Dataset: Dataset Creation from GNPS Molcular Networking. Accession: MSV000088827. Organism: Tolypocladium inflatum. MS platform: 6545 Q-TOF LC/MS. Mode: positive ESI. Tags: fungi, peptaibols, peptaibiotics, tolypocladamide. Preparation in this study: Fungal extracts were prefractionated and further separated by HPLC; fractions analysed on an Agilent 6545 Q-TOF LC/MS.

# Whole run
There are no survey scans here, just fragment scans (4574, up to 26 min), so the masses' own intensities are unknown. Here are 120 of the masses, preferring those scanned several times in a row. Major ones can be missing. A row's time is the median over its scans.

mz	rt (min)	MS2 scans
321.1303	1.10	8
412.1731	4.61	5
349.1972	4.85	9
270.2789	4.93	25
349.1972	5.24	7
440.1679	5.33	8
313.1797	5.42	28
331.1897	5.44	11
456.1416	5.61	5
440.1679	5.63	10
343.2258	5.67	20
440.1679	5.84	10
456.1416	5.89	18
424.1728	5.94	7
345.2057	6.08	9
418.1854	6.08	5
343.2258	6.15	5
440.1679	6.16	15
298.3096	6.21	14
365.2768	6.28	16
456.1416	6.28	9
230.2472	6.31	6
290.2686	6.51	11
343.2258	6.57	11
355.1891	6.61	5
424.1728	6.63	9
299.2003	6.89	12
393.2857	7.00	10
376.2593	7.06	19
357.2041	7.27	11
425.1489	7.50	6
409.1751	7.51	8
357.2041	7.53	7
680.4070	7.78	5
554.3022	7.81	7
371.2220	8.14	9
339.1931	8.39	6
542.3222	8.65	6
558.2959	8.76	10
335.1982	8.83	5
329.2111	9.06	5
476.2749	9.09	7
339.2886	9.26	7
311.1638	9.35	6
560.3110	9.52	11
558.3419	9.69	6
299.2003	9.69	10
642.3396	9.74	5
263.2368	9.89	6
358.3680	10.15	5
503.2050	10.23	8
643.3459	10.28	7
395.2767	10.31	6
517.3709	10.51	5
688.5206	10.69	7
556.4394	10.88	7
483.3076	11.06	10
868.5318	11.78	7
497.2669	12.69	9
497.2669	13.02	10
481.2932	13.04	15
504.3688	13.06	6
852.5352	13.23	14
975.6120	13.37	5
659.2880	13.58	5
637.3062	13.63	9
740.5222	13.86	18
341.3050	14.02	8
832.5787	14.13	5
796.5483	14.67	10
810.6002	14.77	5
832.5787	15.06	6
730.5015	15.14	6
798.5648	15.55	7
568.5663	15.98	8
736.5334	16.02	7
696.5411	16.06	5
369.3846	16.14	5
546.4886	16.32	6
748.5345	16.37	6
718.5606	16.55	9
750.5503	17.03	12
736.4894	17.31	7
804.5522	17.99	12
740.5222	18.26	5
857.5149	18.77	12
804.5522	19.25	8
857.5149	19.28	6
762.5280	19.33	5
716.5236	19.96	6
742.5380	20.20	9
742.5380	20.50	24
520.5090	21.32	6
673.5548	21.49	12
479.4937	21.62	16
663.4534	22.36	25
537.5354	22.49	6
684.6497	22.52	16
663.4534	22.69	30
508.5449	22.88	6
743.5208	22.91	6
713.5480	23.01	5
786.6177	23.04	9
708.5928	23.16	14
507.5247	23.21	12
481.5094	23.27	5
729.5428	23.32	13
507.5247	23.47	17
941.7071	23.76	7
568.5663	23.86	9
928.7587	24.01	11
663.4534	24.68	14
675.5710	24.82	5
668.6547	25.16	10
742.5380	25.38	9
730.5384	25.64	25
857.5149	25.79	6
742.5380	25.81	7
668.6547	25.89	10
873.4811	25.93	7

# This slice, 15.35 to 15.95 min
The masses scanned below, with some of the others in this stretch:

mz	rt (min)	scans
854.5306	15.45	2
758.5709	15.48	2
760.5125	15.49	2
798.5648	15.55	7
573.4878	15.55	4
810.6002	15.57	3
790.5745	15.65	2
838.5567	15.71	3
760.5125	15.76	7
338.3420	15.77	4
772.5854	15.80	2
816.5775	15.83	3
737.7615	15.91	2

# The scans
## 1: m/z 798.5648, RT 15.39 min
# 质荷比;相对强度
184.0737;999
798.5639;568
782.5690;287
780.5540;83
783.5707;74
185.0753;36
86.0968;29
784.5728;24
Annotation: Lipid PC 36:4;O (C44H80NO9P, [M+H]+); chains and positions are not fixed. (p = 0.92).
Peak assignments:
- 798.5639 = C44H81NO9P+ (precursor)
- 780.5540 = C44H79NO8P+ (loss of H2O)
- 184.0737 = C5H15NO4P+

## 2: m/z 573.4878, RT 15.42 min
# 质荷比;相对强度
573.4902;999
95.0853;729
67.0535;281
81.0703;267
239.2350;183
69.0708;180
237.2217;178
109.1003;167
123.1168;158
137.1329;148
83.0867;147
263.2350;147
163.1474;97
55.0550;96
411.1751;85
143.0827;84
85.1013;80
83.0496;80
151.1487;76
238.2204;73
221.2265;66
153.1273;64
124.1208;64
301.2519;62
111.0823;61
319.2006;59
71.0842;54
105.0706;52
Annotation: Ion formula probably C37H65O4+. (p = 0.85).
Peak assignments:
- 573.4902 = C37H65O4+ (precursor)
- 301.2519 = C21H33O+
- 237.2217 = C16H29O+
- 221.2265 = C16H29+
- 163.1474 = C12H19+
- 153.1273 = C10H17O+
- 151.1487 = C11H19+
- 137.1329 = C10H17+
- 123.1168 = C9H15+
- 109.1003 = C8H13+
- 105.0706 = C8H9+
- 95.0853 = C7H11+
- 85.1013 = C6H13+
- 83.0496 = C5H7O+
- 81.0703 = C6H9+
- 69.0708 = C5H9+
- 67.0535 = C5H7+
- 55.0550 = C4H7+

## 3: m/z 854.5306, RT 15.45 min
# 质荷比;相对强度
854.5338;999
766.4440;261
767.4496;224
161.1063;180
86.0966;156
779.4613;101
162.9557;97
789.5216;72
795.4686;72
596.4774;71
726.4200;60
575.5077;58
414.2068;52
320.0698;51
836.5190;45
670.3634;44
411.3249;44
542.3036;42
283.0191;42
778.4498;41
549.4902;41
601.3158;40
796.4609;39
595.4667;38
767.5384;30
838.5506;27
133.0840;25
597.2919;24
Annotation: Mass differences fit H2O to 836.5190. By mass alone: 86.0966 C5H12N+.

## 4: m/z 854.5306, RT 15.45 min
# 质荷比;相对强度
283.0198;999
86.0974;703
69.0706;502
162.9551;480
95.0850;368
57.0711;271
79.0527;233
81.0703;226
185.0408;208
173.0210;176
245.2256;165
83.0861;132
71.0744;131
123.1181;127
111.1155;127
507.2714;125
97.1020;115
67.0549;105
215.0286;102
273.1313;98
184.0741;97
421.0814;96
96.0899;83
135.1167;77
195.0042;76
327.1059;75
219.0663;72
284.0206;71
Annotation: By mass alone: 135.1167 C10H15+, 81.0703 C6H9+.

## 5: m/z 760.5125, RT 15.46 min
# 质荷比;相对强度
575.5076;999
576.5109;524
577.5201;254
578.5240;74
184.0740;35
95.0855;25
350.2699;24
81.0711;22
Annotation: The ion is C40H75NO10P+.

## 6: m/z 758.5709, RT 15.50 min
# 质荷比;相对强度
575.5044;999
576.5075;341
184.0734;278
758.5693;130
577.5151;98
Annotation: Ion C42H81NO8P+, likely [M+H]+ of C42H80NO8P; structure open. (p = 0.90). Likely class: Glycerophospholipids.
Peak assignments:
- 758.5693 = C42H81NO8P+ (precursor)
- 575.5044 = C37H67O4+
- 184.0734 = C5H15NO4P+

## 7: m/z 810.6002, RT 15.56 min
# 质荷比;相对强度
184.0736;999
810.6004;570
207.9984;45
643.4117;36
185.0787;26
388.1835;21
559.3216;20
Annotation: Fragments are those of a phosphatidylcholine. Mass fits PC 38:4, C46H84NO8P, as [M+H]+.
Peak assignments:
- 810.6004 = C46H85NO8P+ (precursor)
- 184.0736 = C5H15NO4P+

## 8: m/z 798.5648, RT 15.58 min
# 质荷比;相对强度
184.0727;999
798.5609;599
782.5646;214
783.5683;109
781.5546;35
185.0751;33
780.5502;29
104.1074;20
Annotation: Ion C44H81NO9P+, likely [M+H]+ of C44H80NO9P; structure open. (p = 0.86). Likely class: Glycerophospholipids. A better scan would help confirm this.
Peak assignments:
- 798.5609 = C44H81NO9P+ (precursor)
- 184.0727 = C5H15NO4P+

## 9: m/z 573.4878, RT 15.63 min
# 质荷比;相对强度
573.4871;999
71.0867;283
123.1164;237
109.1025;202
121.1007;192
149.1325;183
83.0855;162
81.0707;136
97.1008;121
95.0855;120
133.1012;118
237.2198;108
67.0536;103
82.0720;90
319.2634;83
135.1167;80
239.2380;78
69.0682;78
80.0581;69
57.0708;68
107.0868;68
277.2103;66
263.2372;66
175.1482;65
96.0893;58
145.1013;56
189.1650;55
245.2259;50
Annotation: Ion formula probably C37H65O4+. (p = 0.87).
Peak assignments:
- 573.4871 = C37H65O4+ (precursor)
- 319.2634 = C21H35O2+
- 263.2372 = C18H31O+
- 245.2259 = C18H29+
- 239.2380 = C16H31O+
- 175.1482 = C13H19+
- 149.1325 = C11H17+
- 145.1013 = C11H13+
- 135.1167 = C10H15+
- 133.1012 = C10H13+
- 123.1164 = C9H15+
- 121.1007 = C9H13+
- 97.1008 = C7H13+
- 95.0855 = C7H11+
- 83.0855 = C6H11+
- 81.0707 = C6H9+
- 67.0536 = C5H7+
- 57.0708 = C4H9+

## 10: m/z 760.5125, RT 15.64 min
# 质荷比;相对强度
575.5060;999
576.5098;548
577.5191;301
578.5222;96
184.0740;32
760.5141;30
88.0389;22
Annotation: [M+H]+ of PS 34:2, C40H74NO10P (rule-based lipid annotation). Only the total of carbons and double bonds is known.
Peak assignments:
- 760.5141 = C40H75NO10P+ (precursor)
- 577.5191 = C37H69O4+
- 576.5098 = C37H68O4+•

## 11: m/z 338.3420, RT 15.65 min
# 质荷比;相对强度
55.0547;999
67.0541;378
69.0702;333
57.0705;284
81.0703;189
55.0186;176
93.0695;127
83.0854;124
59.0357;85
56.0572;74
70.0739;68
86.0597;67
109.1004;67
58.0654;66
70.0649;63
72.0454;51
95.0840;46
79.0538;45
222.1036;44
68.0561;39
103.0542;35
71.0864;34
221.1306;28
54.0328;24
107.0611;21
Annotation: The ion is C22H44NO+. (p = 0.99). Likely class: Fatty Acyls.
Peak assignments:
- 109.1004 = C8H13+
- 93.0695 = C7H9+
- 86.0597 = C4H8NO+
- 83.0854 = C6H11+
- 81.0703 = C6H9+
- 79.0538 = C6H7+
- 72.0454 = C3H6NO+
- 70.0649 = C4H8N+
- 69.0702 = C5H9+
- 67.0541 = C5H7+
- 58.0654 = C3H8N+
- 57.0705 = C4H9+
- 55.0547 = C4H7+
- 55.0186 = C3H3O+

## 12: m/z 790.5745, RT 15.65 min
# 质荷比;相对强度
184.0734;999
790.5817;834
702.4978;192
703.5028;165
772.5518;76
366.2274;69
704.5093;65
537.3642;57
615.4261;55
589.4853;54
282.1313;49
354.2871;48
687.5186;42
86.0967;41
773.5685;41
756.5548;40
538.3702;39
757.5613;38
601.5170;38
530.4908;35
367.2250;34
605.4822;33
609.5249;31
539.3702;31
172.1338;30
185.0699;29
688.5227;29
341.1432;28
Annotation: Level 3: PC O-38:7 | C46H80NO7P | [M+H]+.
Peak assignments:
- 790.5817 = C46H81NO7P+ (precursor)
- 702.4978 = C42H71O6P+•
- 184.0734 = C5H15NO4P+
- 86.0967 = C5H12N+

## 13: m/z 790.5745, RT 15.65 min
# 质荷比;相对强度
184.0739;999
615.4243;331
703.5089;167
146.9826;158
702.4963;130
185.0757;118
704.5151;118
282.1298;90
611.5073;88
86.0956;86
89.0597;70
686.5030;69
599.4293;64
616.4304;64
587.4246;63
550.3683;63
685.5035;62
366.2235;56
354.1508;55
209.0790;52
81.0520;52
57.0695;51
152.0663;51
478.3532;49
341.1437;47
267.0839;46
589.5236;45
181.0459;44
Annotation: Ion formula probably C46H81NO7P+. (p = 0.75). Likely class: Glycerophospholipids.
Peak assignments:
- 703.5089 = C45H70NO3P+•
- 184.0739 = C5H15NO4P+
- 86.0956 = C5H12N+
- 57.0695 = C4H9+

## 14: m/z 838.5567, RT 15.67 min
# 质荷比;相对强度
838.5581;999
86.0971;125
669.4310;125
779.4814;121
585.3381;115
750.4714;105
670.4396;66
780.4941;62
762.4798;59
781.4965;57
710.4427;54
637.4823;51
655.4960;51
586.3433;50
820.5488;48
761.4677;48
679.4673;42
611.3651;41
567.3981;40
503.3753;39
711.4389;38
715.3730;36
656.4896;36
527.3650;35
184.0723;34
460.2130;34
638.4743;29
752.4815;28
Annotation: A weak lead: PC 36:3;O2, C44H82NO10P, [M+Na]+.

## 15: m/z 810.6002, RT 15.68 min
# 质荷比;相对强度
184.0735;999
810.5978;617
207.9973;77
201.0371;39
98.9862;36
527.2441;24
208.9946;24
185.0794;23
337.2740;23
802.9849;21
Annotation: PC 38:4, C46H84NO8P, [M+H]+; phosphatidylcholine by its class-specific fragments.
Peak assignments:
- 810.5978 = C46H85NO8P+ (precursor)
- 184.0735 = C5H15NO4P+

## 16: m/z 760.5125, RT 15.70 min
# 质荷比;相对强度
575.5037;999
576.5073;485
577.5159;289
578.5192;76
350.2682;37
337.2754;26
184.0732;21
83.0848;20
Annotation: [M+H]+ of PS 34:2, C40H74NO10P (rule-based lipid annotation).
Peak assignments:
- 575.5037 = C37H67O4+

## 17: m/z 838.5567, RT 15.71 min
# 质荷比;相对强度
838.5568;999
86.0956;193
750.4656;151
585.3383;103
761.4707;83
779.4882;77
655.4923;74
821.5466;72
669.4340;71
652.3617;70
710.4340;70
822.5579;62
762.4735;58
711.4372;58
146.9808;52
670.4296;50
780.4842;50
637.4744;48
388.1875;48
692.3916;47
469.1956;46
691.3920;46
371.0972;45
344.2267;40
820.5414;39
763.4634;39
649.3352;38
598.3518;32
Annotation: Ion formula probably C44H82NNaO10P+. Another ion of the same compound would help confirm this.

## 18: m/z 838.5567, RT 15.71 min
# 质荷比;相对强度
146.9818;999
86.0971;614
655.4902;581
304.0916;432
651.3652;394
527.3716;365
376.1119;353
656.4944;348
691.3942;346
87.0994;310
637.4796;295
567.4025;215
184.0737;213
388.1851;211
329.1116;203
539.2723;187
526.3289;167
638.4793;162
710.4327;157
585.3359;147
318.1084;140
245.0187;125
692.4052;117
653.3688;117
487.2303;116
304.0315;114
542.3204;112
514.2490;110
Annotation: Ion formula probably C44H82NNaO10P+. Another ion of the same compound would help confirm this. (p = 0.57).
Peak assignments:
- 651.3652 = C33H57NaO9P+
- 542.3204 = C26H50NNaO7P+
- 526.3289 = C28H49NO6P+
- 388.1851 = C16H32NNaO6P+
- 318.1084 = C11H22NNaO6P+
- 304.0916 = C10H20NNaO6P+
- 245.0187 = C7H11NaO6P+
- 146.9818 = C2H5NaO4P+
- 86.0971 = C5H12N+

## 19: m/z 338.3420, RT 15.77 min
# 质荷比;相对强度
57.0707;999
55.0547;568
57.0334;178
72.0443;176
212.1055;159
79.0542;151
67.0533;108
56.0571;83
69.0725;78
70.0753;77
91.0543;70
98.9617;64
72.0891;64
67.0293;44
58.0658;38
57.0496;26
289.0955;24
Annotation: The ion is C22H44NO+. A better scan would help confirm this. (p = 0.97).
Peak assignments:
- 91.0543 = C7H7+
- 79.0542 = C6H7+
- 72.0443 = C3H6NO+
- 67.0533 = C5H7+
- 57.0707 = C4H9+
- 57.0334 = C3H5O+
- 55.0547 = C4H7+

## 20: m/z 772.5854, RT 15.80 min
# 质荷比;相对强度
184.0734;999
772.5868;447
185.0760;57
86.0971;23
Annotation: The ion is C43H83NO8P+. (p = 1.00). Likely class: Glycerophospholipids.
Peak assignments:
- 772.5868 = C43H83NO8P+ (precursor)
- 184.0734 = C5H15NO4P+

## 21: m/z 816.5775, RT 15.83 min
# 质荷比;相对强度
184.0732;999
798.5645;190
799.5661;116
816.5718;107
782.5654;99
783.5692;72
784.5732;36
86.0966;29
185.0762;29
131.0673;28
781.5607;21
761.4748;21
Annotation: Ion formula probably C44H83NO10P+. (p = 0.79). Likely class: Glycerophospholipids. A better scan would help confirm this.
Peak assignments:
- 816.5718 = C44H83NO10P+ (precursor)
- 798.5645 = C44H81NO9P+ (loss of H2O)
- 184.0732 = C5H15NO4P+

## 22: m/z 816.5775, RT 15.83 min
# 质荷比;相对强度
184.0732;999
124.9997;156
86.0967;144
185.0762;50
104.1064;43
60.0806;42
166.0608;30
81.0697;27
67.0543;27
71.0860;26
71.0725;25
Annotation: Ion formula probably C44H83NO10P+. (p = 0.81). Likely class: Glycerophospholipids.
Peak assignments:
- 184.0732 = C5H15NO4P+
- 124.9997 = C2H6O4P+
- 104.1064 = C5H14NO+
- 86.0967 = C5H12N+
- 60.0806 = C3H10N+

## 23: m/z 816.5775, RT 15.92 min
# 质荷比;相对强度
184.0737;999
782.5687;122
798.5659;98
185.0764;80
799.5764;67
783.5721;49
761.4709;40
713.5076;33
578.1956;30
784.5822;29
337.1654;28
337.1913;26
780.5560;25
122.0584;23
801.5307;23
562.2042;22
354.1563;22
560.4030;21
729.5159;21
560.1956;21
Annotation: Ion formula probably C44H83NO10P+. (p = 0.72). Likely class: Glycerophospholipids. A better scan would help confirm this.
Peak assignments:
- 798.5659 = C44H81NO9P+ (loss of H2O)
- 184.0737 = C5H15NO4P+

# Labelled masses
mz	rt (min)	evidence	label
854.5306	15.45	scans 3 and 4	unknown
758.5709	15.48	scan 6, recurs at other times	probably C42H80NO8P [M+H]+ (perhaps background, or a peak's tail)
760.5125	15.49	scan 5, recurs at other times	probably C40H75NO10P+ (perhaps background, or a peak's tail)
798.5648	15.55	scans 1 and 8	PC 36:4;O, C44H80NO9P [M+H]+
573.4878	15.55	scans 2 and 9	tentatively C37H65O4+
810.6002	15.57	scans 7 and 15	PC 38:4, C46H84NO8P [M+H]+
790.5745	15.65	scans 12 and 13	PC O-38:7, C46H80NO7P [M+H]+
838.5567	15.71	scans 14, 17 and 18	tentatively PC 36:3;O2, C44H82NO10P [M+Na]+
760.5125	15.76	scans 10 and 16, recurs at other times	PS 34:2, C40H74NO10P [M+H]+ (perhaps background, or a peak's tail)
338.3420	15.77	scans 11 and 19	C22H44NO+
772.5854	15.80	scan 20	C43H83NO8P+
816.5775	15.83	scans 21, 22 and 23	tentatively C44H83NO10P+
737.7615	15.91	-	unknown